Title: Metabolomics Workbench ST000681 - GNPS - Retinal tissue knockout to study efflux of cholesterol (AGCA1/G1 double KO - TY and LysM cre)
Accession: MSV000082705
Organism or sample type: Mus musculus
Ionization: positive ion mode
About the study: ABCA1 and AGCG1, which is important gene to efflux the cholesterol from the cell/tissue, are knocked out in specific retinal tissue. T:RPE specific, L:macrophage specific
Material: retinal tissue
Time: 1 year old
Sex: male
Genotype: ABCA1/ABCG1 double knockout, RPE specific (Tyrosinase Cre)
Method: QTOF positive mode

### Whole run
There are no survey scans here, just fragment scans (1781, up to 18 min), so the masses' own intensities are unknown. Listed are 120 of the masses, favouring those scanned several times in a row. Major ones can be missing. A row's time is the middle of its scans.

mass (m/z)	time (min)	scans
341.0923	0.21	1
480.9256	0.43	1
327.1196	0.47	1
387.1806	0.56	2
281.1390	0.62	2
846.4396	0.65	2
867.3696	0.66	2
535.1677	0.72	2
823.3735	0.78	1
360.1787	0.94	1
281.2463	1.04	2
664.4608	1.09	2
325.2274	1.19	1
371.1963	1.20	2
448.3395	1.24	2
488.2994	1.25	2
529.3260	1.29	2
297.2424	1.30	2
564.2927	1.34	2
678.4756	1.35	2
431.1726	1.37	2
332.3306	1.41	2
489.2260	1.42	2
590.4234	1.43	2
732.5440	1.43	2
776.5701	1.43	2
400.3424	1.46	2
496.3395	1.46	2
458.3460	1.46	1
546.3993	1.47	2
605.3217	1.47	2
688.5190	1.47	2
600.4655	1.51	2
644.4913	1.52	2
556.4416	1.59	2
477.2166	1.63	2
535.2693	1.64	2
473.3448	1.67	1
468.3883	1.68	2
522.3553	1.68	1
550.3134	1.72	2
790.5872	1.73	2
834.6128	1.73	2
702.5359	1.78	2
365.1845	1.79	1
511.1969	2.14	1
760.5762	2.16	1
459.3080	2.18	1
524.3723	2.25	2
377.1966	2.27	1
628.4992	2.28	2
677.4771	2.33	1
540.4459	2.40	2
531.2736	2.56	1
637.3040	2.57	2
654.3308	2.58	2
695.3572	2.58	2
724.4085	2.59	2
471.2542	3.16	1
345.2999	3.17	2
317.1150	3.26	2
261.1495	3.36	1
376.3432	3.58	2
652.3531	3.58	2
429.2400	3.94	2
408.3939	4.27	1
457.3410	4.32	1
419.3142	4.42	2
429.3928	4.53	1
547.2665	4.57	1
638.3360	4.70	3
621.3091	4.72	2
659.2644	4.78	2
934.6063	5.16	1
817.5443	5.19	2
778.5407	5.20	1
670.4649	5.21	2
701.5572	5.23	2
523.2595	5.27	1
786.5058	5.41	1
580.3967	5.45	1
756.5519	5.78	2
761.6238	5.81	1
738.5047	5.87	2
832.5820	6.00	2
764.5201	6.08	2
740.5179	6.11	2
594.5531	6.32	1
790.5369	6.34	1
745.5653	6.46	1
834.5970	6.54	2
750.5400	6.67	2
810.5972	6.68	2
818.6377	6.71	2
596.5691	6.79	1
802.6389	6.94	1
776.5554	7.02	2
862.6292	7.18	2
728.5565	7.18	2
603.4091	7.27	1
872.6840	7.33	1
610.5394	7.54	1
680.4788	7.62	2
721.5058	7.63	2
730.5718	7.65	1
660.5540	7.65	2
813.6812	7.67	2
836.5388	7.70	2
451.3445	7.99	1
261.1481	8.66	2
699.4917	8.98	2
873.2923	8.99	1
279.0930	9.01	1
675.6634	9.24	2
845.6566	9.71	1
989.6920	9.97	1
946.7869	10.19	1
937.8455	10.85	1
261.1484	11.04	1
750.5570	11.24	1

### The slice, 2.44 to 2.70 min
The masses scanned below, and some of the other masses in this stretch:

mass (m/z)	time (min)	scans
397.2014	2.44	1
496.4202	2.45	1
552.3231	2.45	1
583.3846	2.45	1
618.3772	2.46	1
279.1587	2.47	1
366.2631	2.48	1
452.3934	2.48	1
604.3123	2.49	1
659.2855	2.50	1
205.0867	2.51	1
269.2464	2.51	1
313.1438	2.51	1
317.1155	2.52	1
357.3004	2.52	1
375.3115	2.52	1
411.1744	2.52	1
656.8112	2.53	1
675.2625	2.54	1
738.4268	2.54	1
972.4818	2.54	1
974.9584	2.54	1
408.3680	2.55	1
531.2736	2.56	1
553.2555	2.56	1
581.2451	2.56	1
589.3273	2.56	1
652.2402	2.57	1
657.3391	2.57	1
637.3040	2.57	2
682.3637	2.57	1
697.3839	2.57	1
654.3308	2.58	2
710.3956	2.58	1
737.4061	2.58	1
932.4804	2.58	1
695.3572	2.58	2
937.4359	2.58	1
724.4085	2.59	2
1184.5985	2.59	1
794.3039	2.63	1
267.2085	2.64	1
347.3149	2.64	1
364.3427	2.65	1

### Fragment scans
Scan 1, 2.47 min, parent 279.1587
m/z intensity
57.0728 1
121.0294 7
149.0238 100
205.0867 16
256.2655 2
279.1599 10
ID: Tentatively Dibutyl phthalate, CCCCOC(=O)c1ccccc1C(=O)OCCCC or a related isomer (C16H22O4, [M+H]+). Class: Benzene and substituted derivatives.
Fragment ions: 279.1599 = C16H23O4+ precursor; 205.0867 = C12H13O3+ loss of C4H10O; 149.0238 = C8H5O3+ loss of C8H18O; 121.0294 = C7H5O2+ loss of C9H18O2
Chance of each structure for C16H22O4 [M+H]+: Dibutyl phthalate, CCCCOC(=O)c1ccccc1C(=O)OCCCC 0.34; Butyl isobutyl phthalate, CCCCOC(=O)c1ccccc1C(=O)OCC(C)C 0.08; Octyl hydrogen phthalate, CCCCCCCCOC(=O)c1ccccc1C(=O)O 0.08; Diisobutyl phthalate, CC(C)COC(=O)c1ccccc1C(=O)OCC(C)C 0.04; something else 0.46

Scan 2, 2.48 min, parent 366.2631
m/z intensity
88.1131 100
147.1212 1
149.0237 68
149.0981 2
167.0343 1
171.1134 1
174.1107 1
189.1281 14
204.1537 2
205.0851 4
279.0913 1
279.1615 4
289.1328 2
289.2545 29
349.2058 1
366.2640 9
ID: Best ion formula, uncertain: C21H36NO4+.
Fragment ions: 366.2640 = C21H36NO4+ precursor; 289.2545 = C20H33O+ loss of CH3NO3; 279.1615 = C16H23O4+ loss of C5H13N; 189.1281 = C13H17O+ loss of C8H19NO3; 149.0237 = C8H5O3+

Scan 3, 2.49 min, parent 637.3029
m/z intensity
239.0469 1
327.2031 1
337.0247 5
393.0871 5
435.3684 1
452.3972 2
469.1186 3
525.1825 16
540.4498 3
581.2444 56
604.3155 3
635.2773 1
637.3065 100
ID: Best ion formula, uncertain: C33H51O8P2+. This ion alone may not settle the call.
Fragment ions: 637.3065 = C33H51O8P2+ precursor; 581.2444 = C29H43O8P2+ loss of C4H8; 525.1825 = C25H35O8P2+ loss of C8H16; 469.1186 = C21H27O8P2+ loss of C12H24; 393.0871 = C15H23O8P2+

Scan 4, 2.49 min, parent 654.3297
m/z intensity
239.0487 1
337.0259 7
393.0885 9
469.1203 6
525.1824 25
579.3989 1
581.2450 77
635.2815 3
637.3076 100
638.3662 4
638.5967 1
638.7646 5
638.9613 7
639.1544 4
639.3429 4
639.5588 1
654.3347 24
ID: Tentatively CC(C)(C)c1ccc(OP2(=O)OCC3(CO2)COP(=O)(Oc2ccc(C(C)(C)C)cc2C(C)(C)C)OC3)c(C(C)(C)C)c1 (C33H50O8P2, [M+NH4]+).
Fragment ions: 654.3347 = C33H54NO8P2+ precursor; 637.3076 = C33H51O8P2+ loss of NH3; 581.2450 = C29H43O8P2+ loss of C4H11N; 525.1824 = C25H35O8P2+ loss of C8H19N; 469.1203 = C21H27O8P2+ loss of C12H27N; 393.0885 = C15H23O8P2+
Chance of each structure for C33H50O8P2 [M+NH4]+: CC(C)(C)c1ccc(OP2(=O)OCC3(CO2)COP(=O)(Oc2ccc(C(C)(C)C)cc2C(C)(C)C)OC3)c(C(C)(C)C)c1 0.63; something else 0.37

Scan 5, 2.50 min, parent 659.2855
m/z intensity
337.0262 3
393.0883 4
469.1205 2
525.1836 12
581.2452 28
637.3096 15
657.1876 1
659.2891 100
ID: Appears at about the same time as scan 4, and together they fit one molecule, C33H50O8P2, as [M+NH4]+ there and [M+Na]+ here. So this ion is probably C33H50NaO8P2+.
Fragment ions: 659.2891 = C33H50NaO8P2+ precursor; 525.1836 = C25H35O8P2+ loss of C8H15Na; 469.1205 = C21H27O8P2+ loss of C12H23Na
Chance of each structure for C33H50O8P2 [M+Na]+: CC(C)(C)c1ccc(OP2(=O)OCC3(CO2)COP(=O)(Oc2ccc(C(C)(C)C)cc2C(C)(C)C)OC3)c(C(C)(C)C)c1 0.48; something else 0.52

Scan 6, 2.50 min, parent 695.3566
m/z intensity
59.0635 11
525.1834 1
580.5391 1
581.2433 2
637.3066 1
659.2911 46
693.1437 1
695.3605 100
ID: Best ion formula, uncertain: C35H57N2O8P2+. This ion alone may not settle the call.

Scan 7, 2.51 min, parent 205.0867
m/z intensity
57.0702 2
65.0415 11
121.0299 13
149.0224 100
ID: Best ion formula, uncertain: C12H13O3+. Possibly formed in the source.

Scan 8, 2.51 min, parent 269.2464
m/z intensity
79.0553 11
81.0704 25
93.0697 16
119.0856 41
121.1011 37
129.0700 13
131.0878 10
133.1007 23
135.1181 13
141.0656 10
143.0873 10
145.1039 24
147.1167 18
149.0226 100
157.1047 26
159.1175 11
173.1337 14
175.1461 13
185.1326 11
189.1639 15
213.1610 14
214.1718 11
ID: Best ion formula, uncertain: C17H33O2+.

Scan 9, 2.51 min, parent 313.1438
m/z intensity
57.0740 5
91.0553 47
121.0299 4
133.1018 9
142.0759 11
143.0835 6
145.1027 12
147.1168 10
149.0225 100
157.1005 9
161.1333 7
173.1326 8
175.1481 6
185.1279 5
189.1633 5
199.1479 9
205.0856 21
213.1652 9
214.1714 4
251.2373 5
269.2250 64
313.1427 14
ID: Tentatively Benzyl butyl phthalate, CCCCOC(=O)c1ccccc1C(=O)OCc1ccccc1 or a related isomer (C19H20O4, [M+H]+). Class: Benzene and substituted derivatives.
Fragment ions: 313.1427 = C19H21O4+ precursor; 213.1652 = C16H21+ loss of C3O4; 205.0856 = C12H13O3+ loss of C7H8O; 199.1479 = C15H19+ loss of C4H2O4; 173.1326 = C13H17+ loss of C6H4O4; 161.1333 = C12H17+ loss of C7H4O4; 157.1005 = C12H13+ loss of C7H8O4; 149.0225 = C8H5O3+ loss of C11H16O; 147.1168 = C11H15+ loss of C8H6O4; 145.1027 = C11H13+ loss of C8H8O4; 133.1018 = C10H13+ loss of C9H8O4; 91.0553 = C7H7+

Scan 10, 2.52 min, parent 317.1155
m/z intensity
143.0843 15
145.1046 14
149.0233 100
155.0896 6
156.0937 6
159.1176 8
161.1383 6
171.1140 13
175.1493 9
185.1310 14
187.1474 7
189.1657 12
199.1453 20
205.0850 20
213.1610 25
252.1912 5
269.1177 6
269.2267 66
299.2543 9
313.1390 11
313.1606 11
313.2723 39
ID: Composition C16H22KO4+; not identified further. A better scan would help confirm this.

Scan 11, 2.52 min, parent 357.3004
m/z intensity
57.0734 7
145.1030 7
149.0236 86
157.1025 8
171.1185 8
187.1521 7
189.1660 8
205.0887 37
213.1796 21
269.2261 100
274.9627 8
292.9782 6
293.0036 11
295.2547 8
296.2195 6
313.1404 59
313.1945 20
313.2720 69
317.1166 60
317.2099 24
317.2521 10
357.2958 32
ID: Best ion formula, uncertain: C21H41O4+. A better scan would help confirm this.

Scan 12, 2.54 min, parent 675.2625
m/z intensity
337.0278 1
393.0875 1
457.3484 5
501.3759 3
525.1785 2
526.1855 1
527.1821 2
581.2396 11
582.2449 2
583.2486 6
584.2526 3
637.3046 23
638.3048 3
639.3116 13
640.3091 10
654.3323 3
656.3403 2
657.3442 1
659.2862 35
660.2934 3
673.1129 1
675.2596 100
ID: Comes out with scan 4, and together they fit one molecule, C33H50O8P2, as [M+NH4]+ there and [M+K]+ here. That would make the ion C33H50KO8P2+.

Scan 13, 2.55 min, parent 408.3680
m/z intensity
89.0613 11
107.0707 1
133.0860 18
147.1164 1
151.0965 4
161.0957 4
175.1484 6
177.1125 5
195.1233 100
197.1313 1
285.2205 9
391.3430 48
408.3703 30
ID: Tentatively 2-[2-[2-(2-tetradecoxyethoxy)ethoxy]ethoxy]ethanol, CCCCCCCCCCCCCCOCCOCCOCCOCCO or a related isomer (C22H46O5, [M+NH4]+). Class: Organooxygen compounds.
Fragment ions: 408.3703 = C22H50NO5+ precursor; 391.3430 = C22H47O5+ loss of NH3; 195.1233 = C8H19O5+; 175.1484 = C13H19+; 151.0965 = C6H15O4+

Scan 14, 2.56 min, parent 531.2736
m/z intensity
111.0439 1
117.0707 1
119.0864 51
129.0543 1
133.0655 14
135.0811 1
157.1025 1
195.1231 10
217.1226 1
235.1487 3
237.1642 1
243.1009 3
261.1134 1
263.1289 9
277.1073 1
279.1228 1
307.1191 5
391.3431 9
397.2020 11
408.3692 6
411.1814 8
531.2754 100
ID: Best ion formula, uncertain: C33H39O6+. This ion alone may not settle the call.
Fragment ions: 531.2754 = C33H39O6+ precursor; 411.1814 = C24H27O6+ loss of C9H12; 397.2020 = C24H29O5+ loss of C9H10O; 307.1191 = C16H19O6+; 263.1289 = C15H19O4+; 243.1009 = C15H15O3+; 235.1487 = C18H19+; 195.1231 = C8H19O5+; 133.0655 = C9H9O+; 119.0864 = C9H11+

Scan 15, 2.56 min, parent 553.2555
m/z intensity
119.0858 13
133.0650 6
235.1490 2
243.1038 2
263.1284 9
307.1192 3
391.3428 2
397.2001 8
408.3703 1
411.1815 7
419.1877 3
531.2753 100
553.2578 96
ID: Best ion formula, uncertain: C33H38NaO6+. This ion alone may not settle the call.

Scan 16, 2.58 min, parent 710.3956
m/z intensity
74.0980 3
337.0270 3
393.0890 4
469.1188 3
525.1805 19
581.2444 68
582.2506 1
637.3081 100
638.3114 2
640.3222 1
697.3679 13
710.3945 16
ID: Candidate ion formulas, none certain: C33H60NO15+ 0.18.

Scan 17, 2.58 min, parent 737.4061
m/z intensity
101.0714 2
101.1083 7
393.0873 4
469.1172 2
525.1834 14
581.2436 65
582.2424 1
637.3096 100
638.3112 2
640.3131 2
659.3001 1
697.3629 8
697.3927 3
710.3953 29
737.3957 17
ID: Mass differences fit HCN to 710.3953. By mass alone: 101.1083 C5H13N2+.

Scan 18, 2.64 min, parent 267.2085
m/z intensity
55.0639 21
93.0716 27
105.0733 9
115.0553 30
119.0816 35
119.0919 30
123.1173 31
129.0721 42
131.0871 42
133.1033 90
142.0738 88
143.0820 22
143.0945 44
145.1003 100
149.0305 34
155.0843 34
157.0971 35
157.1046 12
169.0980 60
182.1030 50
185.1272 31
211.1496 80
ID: Composition C20H27+; not identified further. A better scan would help confirm this.

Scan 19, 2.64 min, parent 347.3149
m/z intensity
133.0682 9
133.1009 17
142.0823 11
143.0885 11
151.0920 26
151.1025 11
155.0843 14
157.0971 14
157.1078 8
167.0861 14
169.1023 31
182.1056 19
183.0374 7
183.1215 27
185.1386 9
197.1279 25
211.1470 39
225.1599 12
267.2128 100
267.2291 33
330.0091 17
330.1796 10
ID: Composition C20H43O4+; not identified further. This ion alone may not settle the call. Some main peaks are unassigned, so the spectrum may be mixed.

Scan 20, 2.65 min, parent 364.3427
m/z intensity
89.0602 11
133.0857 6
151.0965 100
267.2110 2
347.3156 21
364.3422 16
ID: [M+NH4]+ of C20H42O4; probably 2-[2-(2-tetradecoxyethoxy)ethoxy]ethanol, CCCCCCCCCCCCCCOCCOCCOCCO or a near isomer. Class: Organooxygen compounds.
Fragment ions: 364.3422 = C20H46NO4+ precursor; 347.3156 = C20H43O4+ loss of NH3; 151.0965 = C6H15O4+

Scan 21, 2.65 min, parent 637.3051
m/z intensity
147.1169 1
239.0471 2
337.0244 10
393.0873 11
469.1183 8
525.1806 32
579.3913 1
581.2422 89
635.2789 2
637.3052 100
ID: Elutes with scan 4, and together they fit one molecule, C33H50O8P2, as [M+NH4]+ there and [M+H]+ here. The ion is then C33H51O8P2+.
Fragment ions: 637.3052 = C33H51O8P2+ precursor; 581.2422 = C29H43O8P2+ loss of C4H8; 525.1806 = C25H35O8P2+ loss of C8H16; 469.1183 = C21H27O8P2+ loss of C12H24; 393.0873 = C15H23O8P2+

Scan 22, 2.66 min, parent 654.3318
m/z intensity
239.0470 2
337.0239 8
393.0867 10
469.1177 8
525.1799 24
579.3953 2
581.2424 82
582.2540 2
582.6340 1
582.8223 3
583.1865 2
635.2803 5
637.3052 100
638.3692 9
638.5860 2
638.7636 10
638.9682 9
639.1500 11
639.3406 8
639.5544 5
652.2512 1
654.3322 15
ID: Tentatively CC(C)(C)c1ccc(OP2(=O)OCC3(CO2)COP(=O)(Oc2ccc(C(C)(C)C)cc2C(C)(C)C)OC3)c(C(C)(C)C)c1 (C33H50O8P2, [M+NH4]+).
Fragment ions: 654.3322 = C33H54NO8P2+ precursor; 637.3052 = C33H51O8P2+ loss of NH3; 581.2424 = C29H43O8P2+ loss of C4H11N; 525.1799 = C25H35O8P2+ loss of C8H19N; 469.1177 = C21H27O8P2+ loss of C12H27N; 393.0867 = C15H23O8P2+; 337.0239 = C11H15O8P2+
Chance of each structure for C33H50O8P2 [M+NH4]+: CC(C)(C)c1ccc(OP2(=O)OCC3(CO2)COP(=O)(Oc2ccc(C(C)(C)C)cc2C(C)(C)C)OC3)c(C(C)(C)C)c1 0.62; something else 0.38

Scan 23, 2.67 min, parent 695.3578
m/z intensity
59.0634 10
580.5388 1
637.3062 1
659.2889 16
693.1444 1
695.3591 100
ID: Best ion formula, uncertain: C35H57N2O8P2+. This ion alone may not settle the call.

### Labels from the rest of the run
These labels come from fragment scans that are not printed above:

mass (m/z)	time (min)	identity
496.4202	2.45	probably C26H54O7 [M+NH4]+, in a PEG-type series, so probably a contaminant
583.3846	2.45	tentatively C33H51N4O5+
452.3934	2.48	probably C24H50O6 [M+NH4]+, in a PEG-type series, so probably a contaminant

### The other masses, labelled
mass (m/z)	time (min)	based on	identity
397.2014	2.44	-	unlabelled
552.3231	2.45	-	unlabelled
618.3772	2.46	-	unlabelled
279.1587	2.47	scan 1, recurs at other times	tentatively Dibutyl phthalate or an isomer, C16H22O4 [M+H]+, usually a lab contaminant (perhaps background, or a peak's tail)
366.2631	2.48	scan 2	tentatively C21H36NO4+
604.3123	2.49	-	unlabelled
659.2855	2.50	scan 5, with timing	probably [M+Na]+ of the molecule that gives 654.3308 (C33H50O8P2), usually a lab contaminant
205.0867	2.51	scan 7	tentatively C12H13O3+
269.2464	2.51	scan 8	tentatively C17H33O2+
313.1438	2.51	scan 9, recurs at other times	tentatively Benzyl butyl phthalate or an isomer, C19H20O4 [M+H]+, usually a lab contaminant (perhaps background, or a peak's tail)
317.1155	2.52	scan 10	probably C16H22KO4+
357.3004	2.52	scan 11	tentatively C21H41O4+
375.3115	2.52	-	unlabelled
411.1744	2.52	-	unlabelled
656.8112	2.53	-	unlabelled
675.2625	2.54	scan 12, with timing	probably [M+K]+ of the molecule that gives 654.3308 (C33H50O8P2), usually a lab contaminant
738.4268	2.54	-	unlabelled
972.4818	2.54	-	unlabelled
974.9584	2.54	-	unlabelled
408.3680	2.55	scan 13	tentatively 2-[2-[2-(2-tetradecoxyethoxy)ethoxy]ethoxy]ethanol or an isomer, C22H46O5 [M+NH4]+, usually a lab contaminant
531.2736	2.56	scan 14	tentatively C33H39O6+
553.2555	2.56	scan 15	tentatively C33H38NaO6+
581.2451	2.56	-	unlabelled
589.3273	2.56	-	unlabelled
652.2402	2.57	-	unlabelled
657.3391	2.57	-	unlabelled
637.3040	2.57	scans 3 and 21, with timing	probably [M+H]+ of the molecule that gives 654.3308 (C33H50O8P2), usually a lab contaminant
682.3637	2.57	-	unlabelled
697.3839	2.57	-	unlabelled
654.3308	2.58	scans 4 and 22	tentatively CC(C)(C)c1ccc(OP2(=O)OCC3(CO2)COP(=O)(Oc2ccc(C(C)(C)C)cc2C(C)(C)C)OC3)c(C(C)(C)C)c1, C33H50O8P2 [M+NH4]+, usually a lab contaminant
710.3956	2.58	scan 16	unlabelled
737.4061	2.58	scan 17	unlabelled
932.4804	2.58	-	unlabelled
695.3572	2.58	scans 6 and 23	tentatively C35H57N2O8P2+
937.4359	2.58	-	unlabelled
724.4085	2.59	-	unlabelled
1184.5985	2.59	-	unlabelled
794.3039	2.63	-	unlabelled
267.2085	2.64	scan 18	probably C20H27+
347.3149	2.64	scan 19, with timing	probably [M+H]+ of the molecule that gives 364.3427 (likely 2-[2-(2-tetradecoxyethoxy)ethoxy]ethanol or an isomer), usually a lab contaminant
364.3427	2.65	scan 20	likely 2-[2-(2-tetradecoxyethoxy)ethoxy]ethanol or an isomer, C20H42O4 [M+NH4]+, usually a lab contaminant

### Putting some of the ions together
- At 2.58 min, 4 masses probably come from one molecule, tentatively CC(C)(C)c1ccc(OP2(=O)OCC3(CO2)COP(=O)(Oc2ccc(C(C)(C)C)cc2C(C)(C)C)OC3)c(C(C)(C)C)c1 (C33H50O8P2), usually a lab contaminant: 654.3308 [M+NH4]+, 637.3040 [M+H]+, 659.2855 [M+Na]+ and 675.2625 [M+K]+.
- At 2.65 min, 2 masses probably come from one molecule, likely 2-[2-(2-tetradecoxyethoxy)ethoxy]ethanol or an isomer (C20H42O4), usually a lab contaminant: 364.3427 [M+NH4]+ and 347.3149 [M+H]+.